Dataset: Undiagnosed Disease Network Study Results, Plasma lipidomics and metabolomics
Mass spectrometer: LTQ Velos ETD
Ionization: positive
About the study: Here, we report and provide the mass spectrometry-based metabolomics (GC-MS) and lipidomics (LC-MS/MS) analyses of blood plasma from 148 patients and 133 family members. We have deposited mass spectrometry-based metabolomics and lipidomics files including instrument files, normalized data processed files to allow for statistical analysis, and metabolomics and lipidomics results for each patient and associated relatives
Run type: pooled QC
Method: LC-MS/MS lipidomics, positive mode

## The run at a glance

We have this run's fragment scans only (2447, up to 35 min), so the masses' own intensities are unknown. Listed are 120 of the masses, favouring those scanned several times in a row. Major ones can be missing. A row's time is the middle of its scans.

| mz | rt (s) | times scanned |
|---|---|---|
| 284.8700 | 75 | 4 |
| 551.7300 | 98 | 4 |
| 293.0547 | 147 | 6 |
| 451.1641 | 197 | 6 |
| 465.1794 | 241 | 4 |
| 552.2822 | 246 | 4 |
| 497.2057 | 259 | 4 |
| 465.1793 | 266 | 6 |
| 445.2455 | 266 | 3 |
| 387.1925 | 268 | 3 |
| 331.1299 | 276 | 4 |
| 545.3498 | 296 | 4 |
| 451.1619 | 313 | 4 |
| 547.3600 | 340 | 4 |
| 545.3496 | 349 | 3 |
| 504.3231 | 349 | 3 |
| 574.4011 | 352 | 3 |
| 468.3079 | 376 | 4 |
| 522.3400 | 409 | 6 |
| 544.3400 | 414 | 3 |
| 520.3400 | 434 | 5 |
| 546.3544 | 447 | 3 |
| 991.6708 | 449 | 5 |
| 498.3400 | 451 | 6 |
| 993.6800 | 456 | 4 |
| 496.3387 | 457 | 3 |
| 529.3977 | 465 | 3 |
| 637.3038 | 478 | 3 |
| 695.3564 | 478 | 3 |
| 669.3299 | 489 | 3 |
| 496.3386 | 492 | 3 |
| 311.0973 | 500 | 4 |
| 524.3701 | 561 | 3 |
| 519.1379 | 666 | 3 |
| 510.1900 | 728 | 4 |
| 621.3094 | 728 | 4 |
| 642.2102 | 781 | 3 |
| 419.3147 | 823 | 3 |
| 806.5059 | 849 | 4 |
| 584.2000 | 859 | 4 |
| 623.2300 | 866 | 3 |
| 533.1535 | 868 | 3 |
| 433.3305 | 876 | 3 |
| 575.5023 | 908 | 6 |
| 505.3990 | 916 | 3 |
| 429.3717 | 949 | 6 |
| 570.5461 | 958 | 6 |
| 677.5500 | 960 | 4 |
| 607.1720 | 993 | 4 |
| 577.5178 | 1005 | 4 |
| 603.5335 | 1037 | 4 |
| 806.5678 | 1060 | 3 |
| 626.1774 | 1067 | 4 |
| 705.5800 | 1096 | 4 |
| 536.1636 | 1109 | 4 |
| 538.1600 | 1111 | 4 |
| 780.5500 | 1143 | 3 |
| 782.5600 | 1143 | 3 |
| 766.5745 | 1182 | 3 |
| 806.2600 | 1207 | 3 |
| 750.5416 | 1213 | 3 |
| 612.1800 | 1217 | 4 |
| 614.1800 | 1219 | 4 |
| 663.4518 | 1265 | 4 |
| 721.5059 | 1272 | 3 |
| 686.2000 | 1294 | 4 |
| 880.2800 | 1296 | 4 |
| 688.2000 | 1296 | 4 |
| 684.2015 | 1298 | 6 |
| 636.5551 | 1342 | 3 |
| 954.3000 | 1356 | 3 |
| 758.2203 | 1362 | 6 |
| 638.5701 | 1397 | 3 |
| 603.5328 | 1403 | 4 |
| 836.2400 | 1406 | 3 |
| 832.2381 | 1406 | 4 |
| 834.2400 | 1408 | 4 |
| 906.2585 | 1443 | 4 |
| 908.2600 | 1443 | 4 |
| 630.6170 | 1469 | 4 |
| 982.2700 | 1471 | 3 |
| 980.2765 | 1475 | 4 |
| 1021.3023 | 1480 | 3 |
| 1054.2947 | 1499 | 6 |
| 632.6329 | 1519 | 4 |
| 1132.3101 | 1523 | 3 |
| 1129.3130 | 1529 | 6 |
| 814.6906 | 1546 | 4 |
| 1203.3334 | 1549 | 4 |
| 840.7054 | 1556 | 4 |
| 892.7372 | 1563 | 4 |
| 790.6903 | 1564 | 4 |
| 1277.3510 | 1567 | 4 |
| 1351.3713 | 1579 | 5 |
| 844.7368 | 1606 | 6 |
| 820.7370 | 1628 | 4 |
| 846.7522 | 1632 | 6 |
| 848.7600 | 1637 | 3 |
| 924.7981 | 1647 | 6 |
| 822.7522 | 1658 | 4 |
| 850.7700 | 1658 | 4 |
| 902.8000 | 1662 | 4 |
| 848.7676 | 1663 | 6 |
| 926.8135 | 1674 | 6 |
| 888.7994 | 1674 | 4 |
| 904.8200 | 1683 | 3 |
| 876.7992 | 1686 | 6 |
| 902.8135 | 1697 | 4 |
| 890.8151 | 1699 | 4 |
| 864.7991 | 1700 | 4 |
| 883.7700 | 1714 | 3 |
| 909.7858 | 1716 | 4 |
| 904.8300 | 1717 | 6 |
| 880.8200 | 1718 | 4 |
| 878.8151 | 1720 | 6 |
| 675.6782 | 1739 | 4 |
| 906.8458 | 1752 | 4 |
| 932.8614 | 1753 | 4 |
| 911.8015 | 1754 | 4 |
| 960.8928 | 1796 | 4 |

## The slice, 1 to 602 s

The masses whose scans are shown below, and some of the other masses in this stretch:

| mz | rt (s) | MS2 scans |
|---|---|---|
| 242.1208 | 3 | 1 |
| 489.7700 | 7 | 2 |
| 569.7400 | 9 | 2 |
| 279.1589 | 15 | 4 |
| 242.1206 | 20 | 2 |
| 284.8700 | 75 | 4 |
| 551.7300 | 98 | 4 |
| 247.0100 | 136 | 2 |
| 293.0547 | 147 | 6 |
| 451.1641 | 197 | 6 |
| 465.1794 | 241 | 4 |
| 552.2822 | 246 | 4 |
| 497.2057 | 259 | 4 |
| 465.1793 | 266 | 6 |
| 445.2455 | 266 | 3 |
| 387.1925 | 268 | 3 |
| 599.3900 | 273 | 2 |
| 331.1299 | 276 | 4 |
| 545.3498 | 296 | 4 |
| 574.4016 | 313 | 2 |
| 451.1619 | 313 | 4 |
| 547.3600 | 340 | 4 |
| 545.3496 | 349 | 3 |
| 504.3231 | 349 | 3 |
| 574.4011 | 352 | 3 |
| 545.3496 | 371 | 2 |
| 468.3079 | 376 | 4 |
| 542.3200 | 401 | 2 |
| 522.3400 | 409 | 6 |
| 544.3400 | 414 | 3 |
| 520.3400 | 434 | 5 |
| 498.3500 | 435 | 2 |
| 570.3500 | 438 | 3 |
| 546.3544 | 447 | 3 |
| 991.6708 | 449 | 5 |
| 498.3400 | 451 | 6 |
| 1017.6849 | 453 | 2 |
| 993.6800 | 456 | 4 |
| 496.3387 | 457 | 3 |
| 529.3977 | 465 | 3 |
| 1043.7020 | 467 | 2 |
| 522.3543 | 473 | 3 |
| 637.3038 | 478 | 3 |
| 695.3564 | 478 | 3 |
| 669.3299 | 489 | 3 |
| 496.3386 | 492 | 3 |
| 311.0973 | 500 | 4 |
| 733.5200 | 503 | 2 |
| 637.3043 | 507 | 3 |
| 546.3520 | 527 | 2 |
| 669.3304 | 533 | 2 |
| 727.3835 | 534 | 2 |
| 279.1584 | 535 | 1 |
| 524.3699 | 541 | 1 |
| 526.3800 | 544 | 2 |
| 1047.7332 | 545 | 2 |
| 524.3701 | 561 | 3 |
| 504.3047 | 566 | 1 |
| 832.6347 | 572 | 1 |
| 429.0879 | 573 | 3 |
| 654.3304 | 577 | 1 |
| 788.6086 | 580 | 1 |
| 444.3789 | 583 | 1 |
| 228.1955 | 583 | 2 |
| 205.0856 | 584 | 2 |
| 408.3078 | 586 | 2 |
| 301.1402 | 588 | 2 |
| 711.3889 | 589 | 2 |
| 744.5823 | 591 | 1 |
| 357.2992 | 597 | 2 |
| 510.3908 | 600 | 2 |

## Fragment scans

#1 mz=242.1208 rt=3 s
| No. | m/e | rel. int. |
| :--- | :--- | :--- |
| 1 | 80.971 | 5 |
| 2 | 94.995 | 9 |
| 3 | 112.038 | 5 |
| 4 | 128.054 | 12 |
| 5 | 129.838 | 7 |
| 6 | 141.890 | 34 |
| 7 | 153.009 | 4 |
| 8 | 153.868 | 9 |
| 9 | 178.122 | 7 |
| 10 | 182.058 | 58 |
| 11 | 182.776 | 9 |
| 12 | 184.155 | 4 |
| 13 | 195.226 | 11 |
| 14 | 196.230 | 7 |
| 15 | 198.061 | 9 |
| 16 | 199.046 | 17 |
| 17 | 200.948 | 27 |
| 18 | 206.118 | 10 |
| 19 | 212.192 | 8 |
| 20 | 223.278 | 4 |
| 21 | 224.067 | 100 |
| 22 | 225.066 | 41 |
Best ion formula, uncertain: C12H20NO2S+. A better scan would help confirm this. Much of the strong signal is not assigned to this ion.

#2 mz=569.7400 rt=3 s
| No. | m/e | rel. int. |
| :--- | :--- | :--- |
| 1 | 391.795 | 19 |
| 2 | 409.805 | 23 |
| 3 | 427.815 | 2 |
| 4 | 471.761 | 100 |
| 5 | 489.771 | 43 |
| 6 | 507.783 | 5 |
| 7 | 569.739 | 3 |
Likely inorganic or metal-containing ion. (p = 0.80)

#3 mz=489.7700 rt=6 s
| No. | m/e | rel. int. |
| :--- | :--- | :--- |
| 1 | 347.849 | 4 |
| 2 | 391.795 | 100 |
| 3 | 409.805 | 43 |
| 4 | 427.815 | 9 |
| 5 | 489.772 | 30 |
Likely inorganic or metal-containing ion. (p = 0.80)

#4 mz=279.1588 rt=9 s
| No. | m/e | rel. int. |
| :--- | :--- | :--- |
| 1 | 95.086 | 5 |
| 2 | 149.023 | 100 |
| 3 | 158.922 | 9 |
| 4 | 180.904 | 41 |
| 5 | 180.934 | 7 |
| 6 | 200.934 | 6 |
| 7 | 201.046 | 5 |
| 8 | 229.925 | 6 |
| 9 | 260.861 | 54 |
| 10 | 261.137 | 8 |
Likely formula C16H22O4 ([M+H]+, ion C16H23O4+). (p = 0.86). Likely class: Benzene and substituted derivatives. A better scan would help confirm this.
Peak formulas, by exact mass: m/z 149.023 C8H5O3+; m/z 95.086 C7H11+

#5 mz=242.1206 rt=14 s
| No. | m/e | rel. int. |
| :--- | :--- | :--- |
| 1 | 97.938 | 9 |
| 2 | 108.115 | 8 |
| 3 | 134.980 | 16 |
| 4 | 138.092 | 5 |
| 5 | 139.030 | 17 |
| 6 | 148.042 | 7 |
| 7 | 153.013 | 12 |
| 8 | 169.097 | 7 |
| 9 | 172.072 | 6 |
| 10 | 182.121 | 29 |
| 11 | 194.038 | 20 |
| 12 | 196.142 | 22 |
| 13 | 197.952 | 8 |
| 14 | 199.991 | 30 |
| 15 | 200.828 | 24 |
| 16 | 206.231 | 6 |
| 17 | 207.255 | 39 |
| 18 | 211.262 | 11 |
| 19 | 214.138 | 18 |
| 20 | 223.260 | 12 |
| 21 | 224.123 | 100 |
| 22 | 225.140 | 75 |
Best ion formula, uncertain: C12H20NO2S+. A better scan would help confirm this. Much of the strong signal is not assigned to this ion.

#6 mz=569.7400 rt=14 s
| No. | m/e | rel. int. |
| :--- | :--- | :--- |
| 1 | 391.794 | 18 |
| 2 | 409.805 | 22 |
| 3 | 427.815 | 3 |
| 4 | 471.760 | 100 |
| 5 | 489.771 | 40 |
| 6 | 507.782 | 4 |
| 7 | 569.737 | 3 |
Likely inorganic or metal-containing ion. (p = 0.80)

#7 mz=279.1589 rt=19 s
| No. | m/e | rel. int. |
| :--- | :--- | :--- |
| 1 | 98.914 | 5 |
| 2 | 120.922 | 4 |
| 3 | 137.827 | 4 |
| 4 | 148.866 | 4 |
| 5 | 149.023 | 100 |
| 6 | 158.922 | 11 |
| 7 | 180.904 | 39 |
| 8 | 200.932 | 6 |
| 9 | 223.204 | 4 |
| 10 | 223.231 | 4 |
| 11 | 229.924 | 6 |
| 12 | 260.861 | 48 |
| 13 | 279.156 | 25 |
Likely formula C16H22O4 ([M+H]+, ion C16H23O4+). (p = 0.90). Likely class: Benzene and substituted derivatives. A better scan would help confirm this.
Chance of each structure for C16H22O4 [M+H]+: Dibutyl phthalate, CCCCOC(=O)c1ccccc1C(=O)OCCCC 0.29; Diisobutyl phthalate, CC(C)COC(=O)c1ccccc1C(=O)OCC(C)C 0.09; MEHP, CCCCC(CC)COC(=O)c1ccccc1C(=O)O 0.06; Octyl hydrogen phthalate, CCCCCCCCOC(=O)c1ccccc1C(=O)O 0.04; none of these 0.52
Peak formulas, by exact mass: m/z 279.156 precursor; m/z 149.023 C8H5O3+

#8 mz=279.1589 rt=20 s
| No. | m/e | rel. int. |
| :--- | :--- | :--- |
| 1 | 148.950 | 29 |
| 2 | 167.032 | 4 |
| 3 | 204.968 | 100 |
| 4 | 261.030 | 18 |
Composition C16H23O4+; not identified further. A better scan would help confirm this. Much of the strong signal is not assigned to this ion.

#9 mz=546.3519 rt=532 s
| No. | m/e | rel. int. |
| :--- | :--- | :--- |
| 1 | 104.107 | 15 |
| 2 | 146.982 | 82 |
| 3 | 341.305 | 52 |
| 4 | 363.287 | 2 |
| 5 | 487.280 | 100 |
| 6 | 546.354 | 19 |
Tentatively the lipid LPC 18:0 (C26H54NO7P, [M+Na]+). (p = 0.52).
Peak formulas, by exact mass: m/z 546.354 precursor; m/z 487.280 C23H45NaO7P+; m/z 341.305 C21H41O3+; m/z 146.982 C2H5NaO4P+; m/z 104.107 C5H14NO+

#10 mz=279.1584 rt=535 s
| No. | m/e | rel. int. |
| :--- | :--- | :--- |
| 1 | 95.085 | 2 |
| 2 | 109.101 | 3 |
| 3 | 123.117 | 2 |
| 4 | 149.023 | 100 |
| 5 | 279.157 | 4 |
Tentatively Dibutyl phthalate, CCCCOC(=O)c1ccccc1C(=O)OCCCC or a related isomer (C16H22O4, [M+H]+). (p = 0.52). Likely class: Benzene and substituted derivatives.
Peak formulas, by exact mass: m/z 279.157 precursor; m/z 149.023 C8H5O3+

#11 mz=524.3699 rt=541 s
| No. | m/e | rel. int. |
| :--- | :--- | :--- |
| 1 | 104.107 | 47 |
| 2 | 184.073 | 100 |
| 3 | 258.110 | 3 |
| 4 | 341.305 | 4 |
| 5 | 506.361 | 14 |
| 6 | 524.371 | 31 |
Fragments are those of a lysophosphatidylcholine. Mass fits LPC 18:0, C26H54NO7P, as [M+H]+.
Peak formulas, by exact mass: m/z 524.371 precursor; m/z 506.361 C26H53NO6P+; m/z 184.073 C5H15NO4P+; m/z 104.107 C5H14NO+

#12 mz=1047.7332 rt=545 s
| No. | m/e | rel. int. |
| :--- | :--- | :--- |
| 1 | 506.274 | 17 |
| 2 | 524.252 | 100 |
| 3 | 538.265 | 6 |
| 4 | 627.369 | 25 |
Elutes with scan 11, and together they fit one molecule, C26H54NO7P, as [M+H]+ there and [2M+H]+ here. The ion is then C52H109N2O14P2+.

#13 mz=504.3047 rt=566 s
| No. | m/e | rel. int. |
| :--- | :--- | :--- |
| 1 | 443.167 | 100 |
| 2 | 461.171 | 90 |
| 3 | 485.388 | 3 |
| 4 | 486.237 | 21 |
Composition C23H48NNaO7P+; not identified further. A better scan would help confirm this. Much of the strong signal is not assigned to this ion.

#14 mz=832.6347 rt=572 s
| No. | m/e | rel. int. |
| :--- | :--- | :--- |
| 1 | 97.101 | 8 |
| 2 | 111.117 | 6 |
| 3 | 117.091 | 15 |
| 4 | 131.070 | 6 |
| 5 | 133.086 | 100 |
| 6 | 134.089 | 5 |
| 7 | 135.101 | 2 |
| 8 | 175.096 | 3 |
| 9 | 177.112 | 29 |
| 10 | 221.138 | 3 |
Tentatively CCCCCCCCCCCCCCCCOCCOCCOCCOCCOCCOCCOCCOCCOCCOCCOCCOCCOCCO or a related isomer (C42H86O14, [M+NH4]+). (p = 0.56). Likely class: Organooxygen compounds.
Peak formulas, by exact mass: m/z 177.112 C8H17O4+; m/z 133.086 C6H13O3+; m/z 131.070 C6H11O3+; m/z 117.091 C6H13O2+; m/z 111.117 C8H15+; m/z 97.101 C7H13+

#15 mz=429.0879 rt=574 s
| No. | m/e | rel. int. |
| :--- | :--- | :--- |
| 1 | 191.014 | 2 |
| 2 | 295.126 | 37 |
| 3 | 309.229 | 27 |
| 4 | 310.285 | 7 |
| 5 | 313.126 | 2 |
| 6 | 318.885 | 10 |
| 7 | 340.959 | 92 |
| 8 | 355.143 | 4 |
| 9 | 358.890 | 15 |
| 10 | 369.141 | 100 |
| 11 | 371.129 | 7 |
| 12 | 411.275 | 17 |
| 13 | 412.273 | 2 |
Likely siloxane background ion. A better scan would help confirm this. (p = 0.93)

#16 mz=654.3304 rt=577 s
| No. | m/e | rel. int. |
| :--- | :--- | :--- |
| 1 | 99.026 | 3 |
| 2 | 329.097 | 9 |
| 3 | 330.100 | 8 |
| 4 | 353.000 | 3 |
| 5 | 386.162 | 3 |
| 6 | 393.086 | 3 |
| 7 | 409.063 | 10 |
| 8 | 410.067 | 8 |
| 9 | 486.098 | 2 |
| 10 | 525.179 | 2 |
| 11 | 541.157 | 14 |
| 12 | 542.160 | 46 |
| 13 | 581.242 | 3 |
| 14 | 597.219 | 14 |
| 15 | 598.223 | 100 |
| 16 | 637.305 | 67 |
Best ion formula, uncertain: C33H54NO8P2+. The call may need more than this one scan. Much of the strong signal is not assigned to this ion.

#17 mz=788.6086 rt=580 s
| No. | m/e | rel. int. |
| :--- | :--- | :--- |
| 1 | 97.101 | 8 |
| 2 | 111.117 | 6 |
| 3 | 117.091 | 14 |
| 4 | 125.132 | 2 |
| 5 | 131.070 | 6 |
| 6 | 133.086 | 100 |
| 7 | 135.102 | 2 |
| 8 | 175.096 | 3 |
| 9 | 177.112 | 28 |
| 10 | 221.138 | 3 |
Tentatively CCCCCCCCCCCCCCCCOCCOCCOCCOCCOCCOCCOCCOCCOCCOCCOCCOCCO or a related isomer (C40H82O13, [M+NH4]+). (p = 0.58). Likely class: Organooxygen compounds.
Peak formulas, by exact mass: m/z 177.112 C8H17O4+; m/z 133.086 C6H13O3+; m/z 131.070 C6H11O3+; m/z 117.091 C6H13O2+; m/z 111.117 C8H15+; m/z 97.101 C7H13+

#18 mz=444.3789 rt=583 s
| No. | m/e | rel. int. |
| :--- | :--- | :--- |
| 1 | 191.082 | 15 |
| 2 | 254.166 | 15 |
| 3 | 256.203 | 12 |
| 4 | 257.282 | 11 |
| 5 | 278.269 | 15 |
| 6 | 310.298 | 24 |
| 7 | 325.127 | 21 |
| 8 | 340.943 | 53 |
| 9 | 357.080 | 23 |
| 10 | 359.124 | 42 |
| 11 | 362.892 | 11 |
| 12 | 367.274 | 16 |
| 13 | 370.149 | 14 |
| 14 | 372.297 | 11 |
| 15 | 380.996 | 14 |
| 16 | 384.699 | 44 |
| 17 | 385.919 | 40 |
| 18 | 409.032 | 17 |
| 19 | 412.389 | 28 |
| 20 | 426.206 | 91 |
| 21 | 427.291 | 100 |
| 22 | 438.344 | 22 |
Best ion formula, uncertain: C24H50N3O4+. A better scan would help confirm this. Much of the strong signal is not assigned to this ion.

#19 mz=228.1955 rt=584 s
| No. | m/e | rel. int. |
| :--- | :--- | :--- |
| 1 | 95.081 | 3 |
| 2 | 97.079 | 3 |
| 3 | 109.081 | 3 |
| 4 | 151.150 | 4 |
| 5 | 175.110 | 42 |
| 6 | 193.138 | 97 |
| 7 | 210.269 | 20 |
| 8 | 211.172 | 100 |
Composition C13H26NO2+; not identified further. A better scan would help confirm this. Much of the strong signal is not assigned to this ion.

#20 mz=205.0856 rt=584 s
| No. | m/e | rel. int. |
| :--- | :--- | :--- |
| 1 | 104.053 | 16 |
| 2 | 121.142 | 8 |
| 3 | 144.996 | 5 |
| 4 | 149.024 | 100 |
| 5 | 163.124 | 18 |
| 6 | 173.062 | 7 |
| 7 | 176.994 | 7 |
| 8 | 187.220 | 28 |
Best ion formula, uncertain: C12H13O3+. A better scan would help confirm this.

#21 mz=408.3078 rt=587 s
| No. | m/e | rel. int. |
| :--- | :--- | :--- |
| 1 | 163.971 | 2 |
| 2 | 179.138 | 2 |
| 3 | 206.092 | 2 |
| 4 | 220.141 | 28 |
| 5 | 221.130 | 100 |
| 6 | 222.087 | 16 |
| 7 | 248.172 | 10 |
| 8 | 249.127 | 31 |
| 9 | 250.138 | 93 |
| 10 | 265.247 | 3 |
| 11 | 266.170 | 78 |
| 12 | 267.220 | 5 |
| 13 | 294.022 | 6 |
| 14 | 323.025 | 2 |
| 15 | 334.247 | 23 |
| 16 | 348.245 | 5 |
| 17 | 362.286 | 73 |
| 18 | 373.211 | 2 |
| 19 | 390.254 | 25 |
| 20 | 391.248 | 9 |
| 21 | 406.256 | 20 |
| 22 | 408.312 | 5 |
Composition C22H43NNaO4+; not identified further. This ion alone may not settle the call. Much of the strong signal is not assigned to this ion.

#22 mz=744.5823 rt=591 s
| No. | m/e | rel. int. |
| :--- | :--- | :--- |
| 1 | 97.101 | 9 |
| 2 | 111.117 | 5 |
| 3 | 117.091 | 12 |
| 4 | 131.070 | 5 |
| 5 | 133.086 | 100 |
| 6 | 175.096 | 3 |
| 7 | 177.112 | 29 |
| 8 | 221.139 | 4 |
Tentatively CCCCCCCCCCCCCCCCOCCOCCOCCOCCOCCOCCOCCOCCOCCOCCOCCO or a related isomer (C38H78O12, [M+NH4]+). (p = 0.62). Likely class: Organooxygen compounds.
Peak formulas, by exact mass: m/z 177.112 C8H17O4+; m/z 133.086 C6H13O3+; m/z 131.070 C6H11O3+; m/z 117.091 C6H13O2+; m/z 111.117 C8H15+; m/z 97.101 C7H13+

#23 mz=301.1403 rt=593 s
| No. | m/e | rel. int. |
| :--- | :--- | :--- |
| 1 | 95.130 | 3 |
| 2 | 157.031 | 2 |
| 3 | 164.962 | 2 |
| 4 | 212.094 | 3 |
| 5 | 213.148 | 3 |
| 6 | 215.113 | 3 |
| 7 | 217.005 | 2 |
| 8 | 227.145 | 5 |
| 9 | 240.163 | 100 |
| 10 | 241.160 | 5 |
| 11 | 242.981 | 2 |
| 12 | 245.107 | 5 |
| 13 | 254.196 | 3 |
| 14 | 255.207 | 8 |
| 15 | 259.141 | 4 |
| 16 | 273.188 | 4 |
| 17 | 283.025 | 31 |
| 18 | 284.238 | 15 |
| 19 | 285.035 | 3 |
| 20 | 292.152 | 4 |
Best ion formula, uncertain: C16H22NaO4+.

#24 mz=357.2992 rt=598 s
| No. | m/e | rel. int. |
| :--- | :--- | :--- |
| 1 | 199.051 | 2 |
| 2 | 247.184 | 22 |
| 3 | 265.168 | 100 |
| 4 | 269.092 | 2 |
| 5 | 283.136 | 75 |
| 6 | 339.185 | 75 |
Composition C21H41O4+; not identified further. A better scan would help confirm this. Much of the strong signal is not assigned to this ion.

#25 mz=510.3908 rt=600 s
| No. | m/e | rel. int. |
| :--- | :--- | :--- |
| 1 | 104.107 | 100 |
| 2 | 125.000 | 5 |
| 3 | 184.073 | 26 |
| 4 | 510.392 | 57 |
Likely the lipid LPC O-18:0 (C26H56NO6P, [M+H]+). (p = 0.76).
Peak formulas, by exact mass: m/z 510.392 precursor; m/z 184.073 C5H15NO4P+; m/z 125.000 C2H6O4P+; m/z 104.107 C5H14NO+

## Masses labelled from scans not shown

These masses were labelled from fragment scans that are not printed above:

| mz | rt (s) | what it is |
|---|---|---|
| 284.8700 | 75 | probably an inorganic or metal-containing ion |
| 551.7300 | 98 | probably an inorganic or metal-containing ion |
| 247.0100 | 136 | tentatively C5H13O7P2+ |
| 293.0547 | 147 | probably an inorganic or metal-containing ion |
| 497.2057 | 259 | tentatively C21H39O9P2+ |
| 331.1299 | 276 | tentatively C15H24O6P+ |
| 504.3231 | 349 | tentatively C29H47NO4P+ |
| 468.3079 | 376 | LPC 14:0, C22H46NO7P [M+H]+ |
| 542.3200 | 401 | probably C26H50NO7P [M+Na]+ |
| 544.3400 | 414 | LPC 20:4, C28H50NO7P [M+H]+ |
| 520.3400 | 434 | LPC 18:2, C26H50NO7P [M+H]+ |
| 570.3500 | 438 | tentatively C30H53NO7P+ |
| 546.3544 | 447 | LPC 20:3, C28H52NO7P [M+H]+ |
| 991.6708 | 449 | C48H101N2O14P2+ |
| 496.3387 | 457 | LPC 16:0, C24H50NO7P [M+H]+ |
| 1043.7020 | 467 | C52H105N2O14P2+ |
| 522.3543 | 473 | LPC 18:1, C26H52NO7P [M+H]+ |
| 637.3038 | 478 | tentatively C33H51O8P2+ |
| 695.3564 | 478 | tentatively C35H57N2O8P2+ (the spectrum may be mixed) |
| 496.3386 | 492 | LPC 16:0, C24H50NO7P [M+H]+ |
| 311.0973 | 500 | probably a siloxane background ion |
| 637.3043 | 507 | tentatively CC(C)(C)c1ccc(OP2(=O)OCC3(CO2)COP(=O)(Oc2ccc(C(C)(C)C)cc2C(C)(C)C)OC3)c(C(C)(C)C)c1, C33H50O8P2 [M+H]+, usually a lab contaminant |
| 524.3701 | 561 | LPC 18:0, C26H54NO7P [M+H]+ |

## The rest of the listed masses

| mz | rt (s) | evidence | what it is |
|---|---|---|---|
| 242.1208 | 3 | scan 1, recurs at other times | tentatively C12H20NO2S+ (the spectrum may be mixed) (perhaps background, or a peak's tail) |
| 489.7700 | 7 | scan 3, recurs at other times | probably an inorganic or metal-containing ion (perhaps background, or a peak's tail) |
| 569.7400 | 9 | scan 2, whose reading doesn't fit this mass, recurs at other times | unknown (perhaps background, or a peak's tail) |
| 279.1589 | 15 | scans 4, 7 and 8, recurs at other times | probably C16H22O4 [M+H]+ (perhaps background, or a peak's tail) |
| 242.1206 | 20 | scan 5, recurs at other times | tentatively C12H20NO2S+ (the spectrum may be mixed) (perhaps background, or a peak's tail) |
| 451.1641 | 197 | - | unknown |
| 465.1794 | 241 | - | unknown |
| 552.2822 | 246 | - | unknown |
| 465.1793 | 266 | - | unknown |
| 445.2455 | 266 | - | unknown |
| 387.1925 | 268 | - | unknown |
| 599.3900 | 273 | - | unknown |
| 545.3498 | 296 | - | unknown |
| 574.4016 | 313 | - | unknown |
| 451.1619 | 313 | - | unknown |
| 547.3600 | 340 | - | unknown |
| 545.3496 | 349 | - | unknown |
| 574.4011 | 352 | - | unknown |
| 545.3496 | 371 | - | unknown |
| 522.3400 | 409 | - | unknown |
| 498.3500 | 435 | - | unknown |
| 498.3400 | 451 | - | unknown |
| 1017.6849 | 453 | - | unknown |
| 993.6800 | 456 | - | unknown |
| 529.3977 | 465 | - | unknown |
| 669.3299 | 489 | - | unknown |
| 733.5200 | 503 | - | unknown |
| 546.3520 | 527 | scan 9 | tentatively LPC 18:0, C26H54NO7P [M+Na]+ |
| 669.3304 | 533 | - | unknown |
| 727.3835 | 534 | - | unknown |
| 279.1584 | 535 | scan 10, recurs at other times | tentatively Dibutyl phthalate or an isomer, C16H22O4 [M+H]+, usually a lab contaminant (perhaps background, or a peak's tail) |
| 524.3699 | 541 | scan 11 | LPC 18:0, C26H54NO7P [M+H]+ |
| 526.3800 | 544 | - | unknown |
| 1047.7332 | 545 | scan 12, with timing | probably [2M+H]+ of the molecule that gives 524.3699 (LPC 18:0) |
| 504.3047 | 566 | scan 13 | probably C23H48NNaO7P+ (the spectrum may be mixed) |
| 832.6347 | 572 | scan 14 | tentatively CCCCCCCCCCCCCCCCOCCOCCOCCOCCOCCOCCOCCOCCOCCOCCOCCOCCOCCO or an isomer, C42H86O14 [M+NH4]+, usually a lab contaminant |
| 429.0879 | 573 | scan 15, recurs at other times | probably a siloxane background ion (perhaps background, or a peak's tail) |
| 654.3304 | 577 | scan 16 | tentatively C33H54NO8P2+ (the spectrum may be mixed) |
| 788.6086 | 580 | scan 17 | tentatively CCCCCCCCCCCCCCCCOCCOCCOCCOCCOCCOCCOCCOCCOCCOCCOCCOCCO or an isomer, C40H82O13 [M+NH4]+, usually a lab contaminant |
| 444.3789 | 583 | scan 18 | tentatively C24H50N3O4+ (the spectrum may be mixed) |
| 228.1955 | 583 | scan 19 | probably C13H26NO2+ (the spectrum may be mixed) |
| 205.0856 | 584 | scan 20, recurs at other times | tentatively C12H13O3+ (perhaps background, or a peak's tail) |
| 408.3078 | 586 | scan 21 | probably C22H43NNaO4+ (the spectrum may be mixed) |
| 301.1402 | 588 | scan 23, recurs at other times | tentatively C16H22NaO4+ (perhaps background, or a peak's tail) |
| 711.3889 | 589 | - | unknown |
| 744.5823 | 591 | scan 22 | tentatively CCCCCCCCCCCCCCCCOCCOCCOCCOCCOCCOCCOCCOCCOCCOCCOCCO or an isomer, C38H78O12 [M+NH4]+, usually a lab contaminant |
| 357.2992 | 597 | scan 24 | probably C21H41O4+ (the spectrum may be mixed) |
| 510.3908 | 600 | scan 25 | likely LPC O-18:0, C26H56NO6P [M+H]+ |

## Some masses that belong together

- At 541 s, 2 masses probably come from one molecule, LPC 18:0 (C26H54NO7P): 524.3699 [M+H]+ and 1047.7332 [2M+H]+.